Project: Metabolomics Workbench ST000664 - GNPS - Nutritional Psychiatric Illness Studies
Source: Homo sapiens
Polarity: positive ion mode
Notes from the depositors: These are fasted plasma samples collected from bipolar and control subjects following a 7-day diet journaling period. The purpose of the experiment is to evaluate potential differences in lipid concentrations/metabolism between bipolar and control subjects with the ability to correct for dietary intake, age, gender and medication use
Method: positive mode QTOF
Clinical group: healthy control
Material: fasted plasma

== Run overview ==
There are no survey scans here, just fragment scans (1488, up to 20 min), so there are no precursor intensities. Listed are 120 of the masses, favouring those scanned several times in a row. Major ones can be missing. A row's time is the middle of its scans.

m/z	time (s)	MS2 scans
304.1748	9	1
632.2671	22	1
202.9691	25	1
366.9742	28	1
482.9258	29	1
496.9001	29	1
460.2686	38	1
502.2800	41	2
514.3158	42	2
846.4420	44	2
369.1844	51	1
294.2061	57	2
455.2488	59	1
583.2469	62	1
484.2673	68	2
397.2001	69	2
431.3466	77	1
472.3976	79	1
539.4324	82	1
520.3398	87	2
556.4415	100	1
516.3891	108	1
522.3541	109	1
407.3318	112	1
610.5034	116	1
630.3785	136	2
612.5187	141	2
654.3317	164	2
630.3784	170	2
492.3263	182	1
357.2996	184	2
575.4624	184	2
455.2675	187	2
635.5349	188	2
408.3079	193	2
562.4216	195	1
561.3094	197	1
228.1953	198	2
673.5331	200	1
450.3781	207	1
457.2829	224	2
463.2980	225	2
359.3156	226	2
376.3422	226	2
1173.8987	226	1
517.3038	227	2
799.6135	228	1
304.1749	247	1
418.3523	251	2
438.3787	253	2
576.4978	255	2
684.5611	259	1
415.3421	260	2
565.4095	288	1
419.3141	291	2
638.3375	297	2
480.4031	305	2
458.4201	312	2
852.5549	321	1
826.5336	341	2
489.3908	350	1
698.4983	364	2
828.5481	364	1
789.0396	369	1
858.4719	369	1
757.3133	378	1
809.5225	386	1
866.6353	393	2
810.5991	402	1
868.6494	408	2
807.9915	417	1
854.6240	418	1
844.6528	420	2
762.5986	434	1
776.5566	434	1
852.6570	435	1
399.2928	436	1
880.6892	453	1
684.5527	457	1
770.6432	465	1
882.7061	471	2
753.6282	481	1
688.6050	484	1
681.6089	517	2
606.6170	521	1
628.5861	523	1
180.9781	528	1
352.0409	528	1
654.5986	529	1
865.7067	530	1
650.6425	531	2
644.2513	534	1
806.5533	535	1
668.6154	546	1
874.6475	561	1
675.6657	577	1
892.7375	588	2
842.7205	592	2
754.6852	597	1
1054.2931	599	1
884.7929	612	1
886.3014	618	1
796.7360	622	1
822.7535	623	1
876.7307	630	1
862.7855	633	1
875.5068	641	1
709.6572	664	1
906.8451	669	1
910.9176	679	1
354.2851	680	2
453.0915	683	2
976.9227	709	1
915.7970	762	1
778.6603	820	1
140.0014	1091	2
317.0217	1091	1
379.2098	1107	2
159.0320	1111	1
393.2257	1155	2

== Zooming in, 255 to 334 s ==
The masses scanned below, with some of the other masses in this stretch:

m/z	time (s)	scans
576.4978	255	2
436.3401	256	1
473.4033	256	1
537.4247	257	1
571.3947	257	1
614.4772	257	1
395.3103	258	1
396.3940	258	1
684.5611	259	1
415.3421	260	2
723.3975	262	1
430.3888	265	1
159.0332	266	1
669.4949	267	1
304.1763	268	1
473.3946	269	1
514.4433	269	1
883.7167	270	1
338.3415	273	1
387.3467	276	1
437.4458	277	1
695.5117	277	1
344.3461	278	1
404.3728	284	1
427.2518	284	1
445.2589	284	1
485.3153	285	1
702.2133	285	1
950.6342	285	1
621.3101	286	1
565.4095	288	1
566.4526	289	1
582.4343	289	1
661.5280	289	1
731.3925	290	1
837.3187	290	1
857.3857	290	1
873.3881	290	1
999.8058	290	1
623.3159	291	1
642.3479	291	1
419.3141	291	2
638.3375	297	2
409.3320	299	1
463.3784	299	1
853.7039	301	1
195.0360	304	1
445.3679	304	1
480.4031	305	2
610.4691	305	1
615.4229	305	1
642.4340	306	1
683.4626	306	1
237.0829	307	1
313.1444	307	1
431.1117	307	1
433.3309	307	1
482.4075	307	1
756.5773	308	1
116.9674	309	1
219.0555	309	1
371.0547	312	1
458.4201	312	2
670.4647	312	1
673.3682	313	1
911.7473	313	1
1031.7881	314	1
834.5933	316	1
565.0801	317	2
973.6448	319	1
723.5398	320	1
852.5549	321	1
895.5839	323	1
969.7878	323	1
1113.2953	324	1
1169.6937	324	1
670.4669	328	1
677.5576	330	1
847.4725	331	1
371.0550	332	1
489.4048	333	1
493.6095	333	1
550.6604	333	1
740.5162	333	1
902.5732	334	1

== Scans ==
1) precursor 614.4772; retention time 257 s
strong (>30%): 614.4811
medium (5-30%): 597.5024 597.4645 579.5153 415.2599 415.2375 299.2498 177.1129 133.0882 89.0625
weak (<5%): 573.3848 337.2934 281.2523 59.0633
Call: Tentative composition C38H64NO5+.

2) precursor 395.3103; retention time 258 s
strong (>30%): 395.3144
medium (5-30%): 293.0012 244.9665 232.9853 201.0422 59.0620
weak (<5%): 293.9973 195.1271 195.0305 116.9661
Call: Tentative composition C22H44NaO4+. Another ion of the same compound would help confirm this.

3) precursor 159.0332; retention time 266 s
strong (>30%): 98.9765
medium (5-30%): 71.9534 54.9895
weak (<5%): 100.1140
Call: Reads as inorganic or metal-containing ion. (p = 0.80)

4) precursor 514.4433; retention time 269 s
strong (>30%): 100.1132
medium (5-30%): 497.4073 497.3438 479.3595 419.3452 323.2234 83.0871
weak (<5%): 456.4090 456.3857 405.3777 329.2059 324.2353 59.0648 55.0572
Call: Low-mass fragments fit 100.1132 C6H14N+. Candidate ion formulas, none certain: C30H60NO5+, score 0.18. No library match.

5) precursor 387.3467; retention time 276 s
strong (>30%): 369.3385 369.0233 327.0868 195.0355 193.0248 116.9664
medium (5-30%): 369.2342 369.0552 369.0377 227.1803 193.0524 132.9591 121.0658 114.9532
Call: Precursor loses H2O to 369.3385. Tentative composition C23H47O4+. Some main peaks are unassigned, so the spectrum may be mixed.

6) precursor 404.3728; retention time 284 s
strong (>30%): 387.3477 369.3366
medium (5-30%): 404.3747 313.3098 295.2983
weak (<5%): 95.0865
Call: Precursor loses NH3 to 387.3477, H2O + NH3 to 369.3366. Assigned product ions: 387.3477 C23H47O4+, 369.3366 C23H45O3+. A weak lead: MG 20:0, C23H46O4, [M+NH4]+. (p = 0.52)

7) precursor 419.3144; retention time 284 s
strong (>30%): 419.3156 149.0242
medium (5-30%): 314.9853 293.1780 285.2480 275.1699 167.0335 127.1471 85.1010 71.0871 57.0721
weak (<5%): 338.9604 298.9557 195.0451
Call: Composition C26H43O4+; not identified further. A better scan would help confirm this.

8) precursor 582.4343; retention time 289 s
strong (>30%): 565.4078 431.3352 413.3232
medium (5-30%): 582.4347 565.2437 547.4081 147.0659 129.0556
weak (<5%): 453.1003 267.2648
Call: Precursor loses NH3 to 565.4078. Low-mass fragments fit 129.0556 C6H9O3+. Candidate ion formulas, none certain: C31H61NNaO7+, score 0.21. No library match.

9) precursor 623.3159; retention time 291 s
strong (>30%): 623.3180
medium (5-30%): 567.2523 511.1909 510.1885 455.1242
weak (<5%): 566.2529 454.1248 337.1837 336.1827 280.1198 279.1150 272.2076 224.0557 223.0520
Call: Tentative composition C33H51O7P2+. The selected precursor is its M+2 isotope peak.

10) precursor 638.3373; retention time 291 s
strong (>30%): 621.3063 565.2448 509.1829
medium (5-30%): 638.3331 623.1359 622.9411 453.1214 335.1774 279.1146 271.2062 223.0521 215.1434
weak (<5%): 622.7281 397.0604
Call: Tentative composition C33H54NO7P2+. Another ion of the same compound would help confirm this.

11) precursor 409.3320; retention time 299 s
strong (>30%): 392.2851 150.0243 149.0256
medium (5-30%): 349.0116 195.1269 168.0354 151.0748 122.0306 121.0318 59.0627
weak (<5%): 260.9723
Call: Tentative composition C25H45O4+. A better scan would help confirm this. Some main peaks are unassigned, so the spectrum may be mixed.

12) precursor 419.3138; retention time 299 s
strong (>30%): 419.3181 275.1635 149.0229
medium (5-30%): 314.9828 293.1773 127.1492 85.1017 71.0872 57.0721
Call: Fragments: 293.1773 C17H25O4+, 275.1635 C17H23O3+, 149.0229 C8H5O3+, 127.1492 C9H19+, 85.1017 C6H13+. Tentatively Diisononyl phthalate, CC(C)CCCCCCOC(=O)c1ccccc1C(=O)OCCCCCCC(C)C or a related isomer (C26H42O4, [M+H]+). (p = 0.60) Class: Benzene and substituted derivatives.

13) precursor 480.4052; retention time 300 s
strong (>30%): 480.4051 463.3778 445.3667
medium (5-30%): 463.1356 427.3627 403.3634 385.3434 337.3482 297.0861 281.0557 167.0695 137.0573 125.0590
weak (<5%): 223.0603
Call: Tentative composition C29H54NO4+. Another ion of the same compound would help confirm this. (p = 0.55)

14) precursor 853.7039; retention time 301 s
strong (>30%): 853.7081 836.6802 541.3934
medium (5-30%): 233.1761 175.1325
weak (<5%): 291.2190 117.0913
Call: Tentative composition C58H93O4+. Another ion of the same compound would help confirm this.

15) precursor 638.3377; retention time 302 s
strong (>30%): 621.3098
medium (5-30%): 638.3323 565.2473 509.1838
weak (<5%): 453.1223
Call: Assigned ions: 621.3098 C33H51O7P2+, 565.2473 C29H43O7P2+, 509.1838 C25H35O7P2+. Tentative composition C33H54NO7P2+. (p = 0.59).
Structure candidates for C33H50O7P2 [M+NH4]+, most likely first:
  39% CC(C)(C)c1ccc(OP2OCC3(CO2)COP(=O)(Oc2ccc(C(C)(C)C)cc2C(C)(C)C)OC3)c(C(C)(C)C)c1
  61% none of these

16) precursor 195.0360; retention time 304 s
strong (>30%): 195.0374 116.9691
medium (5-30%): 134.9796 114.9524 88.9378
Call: Reads as inorganic or metal-containing ion. (p = 0.80)

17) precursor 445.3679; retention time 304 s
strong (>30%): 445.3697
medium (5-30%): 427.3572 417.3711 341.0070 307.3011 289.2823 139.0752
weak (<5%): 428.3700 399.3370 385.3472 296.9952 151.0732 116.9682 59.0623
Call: Precursor loses C2H4O2 to 385.3472. Assigned product ions: 427.3572 C29H47O2+, 307.3011 C21H39O+. Tentative composition C29H49O3+.

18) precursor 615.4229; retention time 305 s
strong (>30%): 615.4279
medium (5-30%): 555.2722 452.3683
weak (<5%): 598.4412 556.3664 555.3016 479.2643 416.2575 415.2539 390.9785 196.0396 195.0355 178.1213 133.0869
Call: Composition C35H60NaO7+; not identified further. Another ion of the same compound would help confirm this.

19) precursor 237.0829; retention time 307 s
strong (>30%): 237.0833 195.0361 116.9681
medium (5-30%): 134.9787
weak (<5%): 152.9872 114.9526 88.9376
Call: Reads as inorganic or metal-containing ion. (p = 0.93)

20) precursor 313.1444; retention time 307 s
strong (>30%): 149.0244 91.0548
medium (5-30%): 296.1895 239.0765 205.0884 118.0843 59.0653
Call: Likely Benzyl butyl phthalate, CCCCOC(=O)c1ccccc1C(=O)OCc1ccccc1 or a close isomer (C19H20O4, [M+H]+). A better scan would help confirm this. (p = 0.73)

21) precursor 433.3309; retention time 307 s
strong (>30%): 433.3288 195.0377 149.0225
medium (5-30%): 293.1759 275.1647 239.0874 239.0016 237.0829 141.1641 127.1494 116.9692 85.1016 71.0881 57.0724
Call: Low-mass fragments fit 141.1641 C10H21+, 127.1494 C9H19+, 85.1016 C6H13+. Formula: undetermined. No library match.

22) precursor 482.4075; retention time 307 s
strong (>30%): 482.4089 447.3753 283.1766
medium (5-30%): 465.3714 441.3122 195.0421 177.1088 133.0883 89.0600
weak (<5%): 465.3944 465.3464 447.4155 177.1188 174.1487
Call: Tentative composition C25H56NO7+. A better scan would help confirm this.

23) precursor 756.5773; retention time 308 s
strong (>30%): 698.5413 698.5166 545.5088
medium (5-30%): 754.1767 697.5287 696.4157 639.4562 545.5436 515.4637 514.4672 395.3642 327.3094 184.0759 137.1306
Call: Fragments: 698.5413 C43H72NO6+, 545.5088 C40H65+. Tentative composition C46H78NO7+. (p = 0.54)

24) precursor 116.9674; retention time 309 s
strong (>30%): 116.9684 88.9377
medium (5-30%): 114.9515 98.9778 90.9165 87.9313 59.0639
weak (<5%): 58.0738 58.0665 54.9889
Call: Reads as inorganic or metal-containing ion. (p = 0.80)

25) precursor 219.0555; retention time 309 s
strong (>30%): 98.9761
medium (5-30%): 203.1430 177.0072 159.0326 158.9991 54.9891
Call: Reads as metal adduct ion. (p = 0.60)

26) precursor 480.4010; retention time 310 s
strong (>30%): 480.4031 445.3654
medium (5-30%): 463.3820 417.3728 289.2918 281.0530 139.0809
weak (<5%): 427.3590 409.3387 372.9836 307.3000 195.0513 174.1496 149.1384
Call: Precursor loses H2O + NH3 to 445.3654. Tentative composition C29H54NO4+. Another ion of the same compound would help confirm this.

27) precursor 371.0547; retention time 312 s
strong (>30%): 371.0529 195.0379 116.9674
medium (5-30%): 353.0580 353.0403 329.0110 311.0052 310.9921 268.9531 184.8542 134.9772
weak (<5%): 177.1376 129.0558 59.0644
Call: Reads as metal adduct ion. (p = 0.78)

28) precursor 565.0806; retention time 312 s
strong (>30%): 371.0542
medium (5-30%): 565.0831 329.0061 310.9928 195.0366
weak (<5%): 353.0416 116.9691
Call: Candidate ion formulas, none certain: C16H27N2O16P2+, score 0.15. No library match.

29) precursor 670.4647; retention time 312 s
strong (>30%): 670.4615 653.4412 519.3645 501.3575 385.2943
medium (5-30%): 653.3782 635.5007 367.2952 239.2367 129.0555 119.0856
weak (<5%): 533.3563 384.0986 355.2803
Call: Precursor loses NH3 to 653.4412. Low-mass fragments fit 129.0555 C6H9O3+, 119.0856 C9H11+. Candidate ion formulas, none certain: C35H64N3O9+, score 0.25. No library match.

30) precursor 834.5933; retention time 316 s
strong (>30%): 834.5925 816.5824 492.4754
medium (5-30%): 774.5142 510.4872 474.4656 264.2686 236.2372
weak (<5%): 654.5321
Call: Precursor loses C12H20O10 to 510.4872. Peaks explained: 816.5824 C44H82NO12+, 236.2372 C16H30N+. A weak lead: Hex2Cer 32:1;O2, C44H83NO13, [M+H]+. (p = 0.57)

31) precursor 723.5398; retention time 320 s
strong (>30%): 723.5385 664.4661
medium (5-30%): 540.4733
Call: A weak lead: SM 34:2;O2, C39H77N2O6P, [M+Na]+. (p = 0.55)

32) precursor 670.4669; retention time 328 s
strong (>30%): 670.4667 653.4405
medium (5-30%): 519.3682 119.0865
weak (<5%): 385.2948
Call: Precursor loses NH3 to 653.4405. Likely formula C40H60O7 ([M+NH4]+, ion C40H64NO7+). A better scan would help confirm this. (p = 0.73).
Structure candidates for C40H60O7 [M+NH4]+, most likely first:
  27% CCCCCCCCCCCCCCCCCC(=O)OCC(O)C1OC(c2ccc(C)cc2)OC2COC(c3ccc(C)cc3)OC21
  73% none of these

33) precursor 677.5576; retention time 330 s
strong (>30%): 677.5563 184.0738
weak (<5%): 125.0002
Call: Likely formula C37H77N2O6P ([M+H]+, ion C37H78N2O6P+). (p = 0.93) Class: Sphingolipids.

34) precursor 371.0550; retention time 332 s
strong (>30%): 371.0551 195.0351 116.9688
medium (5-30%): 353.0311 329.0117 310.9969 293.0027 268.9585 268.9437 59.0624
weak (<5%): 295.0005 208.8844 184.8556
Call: Reads as metal adduct ion. (p = 0.78)

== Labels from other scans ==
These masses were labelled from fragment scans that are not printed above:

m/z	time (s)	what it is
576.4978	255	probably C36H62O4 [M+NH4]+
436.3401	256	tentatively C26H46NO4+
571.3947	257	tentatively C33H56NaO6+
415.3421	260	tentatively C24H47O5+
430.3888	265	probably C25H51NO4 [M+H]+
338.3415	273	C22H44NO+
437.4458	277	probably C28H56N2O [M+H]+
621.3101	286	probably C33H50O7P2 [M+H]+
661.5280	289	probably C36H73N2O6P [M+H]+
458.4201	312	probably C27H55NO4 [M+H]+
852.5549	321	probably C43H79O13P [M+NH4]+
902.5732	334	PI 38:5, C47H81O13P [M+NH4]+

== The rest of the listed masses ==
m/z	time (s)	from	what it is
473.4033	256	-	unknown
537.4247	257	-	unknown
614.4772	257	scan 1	tentatively C38H64NO5+
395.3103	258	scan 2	tentatively C22H44NaO4+
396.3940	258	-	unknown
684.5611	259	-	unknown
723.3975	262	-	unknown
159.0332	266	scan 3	probably an inorganic or metal-containing ion
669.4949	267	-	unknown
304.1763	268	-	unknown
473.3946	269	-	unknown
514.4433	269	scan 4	unknown
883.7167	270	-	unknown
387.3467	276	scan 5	tentatively C23H47O4+ (the spectrum may be mixed)
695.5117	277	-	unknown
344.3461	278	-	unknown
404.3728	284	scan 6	tentatively MG 20:0, C23H46O4 [M+NH4]+
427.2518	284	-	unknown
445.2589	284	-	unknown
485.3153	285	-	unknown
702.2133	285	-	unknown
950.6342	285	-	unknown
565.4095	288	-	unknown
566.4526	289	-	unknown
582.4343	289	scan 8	unknown
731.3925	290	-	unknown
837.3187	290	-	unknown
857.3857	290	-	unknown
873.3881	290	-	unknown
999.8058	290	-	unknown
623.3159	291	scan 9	perhaps an isotope peak of C33H51O7P2+
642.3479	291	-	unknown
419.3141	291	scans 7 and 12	tentatively Diisononyl phthalate or an isomer, C26H42O4 [M+H]+, usually a lab contaminant
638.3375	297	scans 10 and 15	tentatively C33H54NO7P2+
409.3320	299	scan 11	tentatively C25H45O4+ (the spectrum may be mixed)
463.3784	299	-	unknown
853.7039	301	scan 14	tentatively C58H93O4+
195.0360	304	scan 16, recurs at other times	probably an inorganic or metal-containing ion (perhaps background, or a peak's tail)
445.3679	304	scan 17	tentatively C29H49O3+
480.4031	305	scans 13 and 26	tentatively C29H54NO4+
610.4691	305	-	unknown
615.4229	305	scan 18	probably C35H60NaO7+
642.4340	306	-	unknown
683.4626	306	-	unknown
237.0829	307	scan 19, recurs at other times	probably an inorganic or metal-containing ion (perhaps background, or a peak's tail)
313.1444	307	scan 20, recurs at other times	likely Benzyl butyl phthalate or an isomer, C19H20O4 [M+H]+, usually a lab contaminant (perhaps background, or a peak's tail)
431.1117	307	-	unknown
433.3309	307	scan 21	unknown
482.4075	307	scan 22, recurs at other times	tentatively C25H56NO7+ (perhaps background, or a peak's tail)
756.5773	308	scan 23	tentatively C46H78NO7+
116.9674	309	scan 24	probably an inorganic or metal-containing ion
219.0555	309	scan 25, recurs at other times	probably a metal adduct ion (perhaps background, or a peak's tail)
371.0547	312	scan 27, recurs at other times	probably a metal adduct ion (perhaps background, or a peak's tail)
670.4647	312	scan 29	unknown
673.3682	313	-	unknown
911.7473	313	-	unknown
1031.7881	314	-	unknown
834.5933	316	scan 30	tentatively Hex2Cer 32:1;O2, C44H83NO13 [M+H]+
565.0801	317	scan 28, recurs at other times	unknown (perhaps background, or a peak's tail)
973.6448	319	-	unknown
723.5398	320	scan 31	tentatively SM 34:2;O2, C39H77N2O6P [M+Na]+
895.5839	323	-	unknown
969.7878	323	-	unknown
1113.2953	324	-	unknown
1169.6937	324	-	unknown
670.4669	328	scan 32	probably C40H60O7 [M+NH4]+
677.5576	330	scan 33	probably C37H77N2O6P [M+H]+
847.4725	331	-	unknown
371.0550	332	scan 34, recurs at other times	probably a metal adduct ion (perhaps background, or a peak's tail)
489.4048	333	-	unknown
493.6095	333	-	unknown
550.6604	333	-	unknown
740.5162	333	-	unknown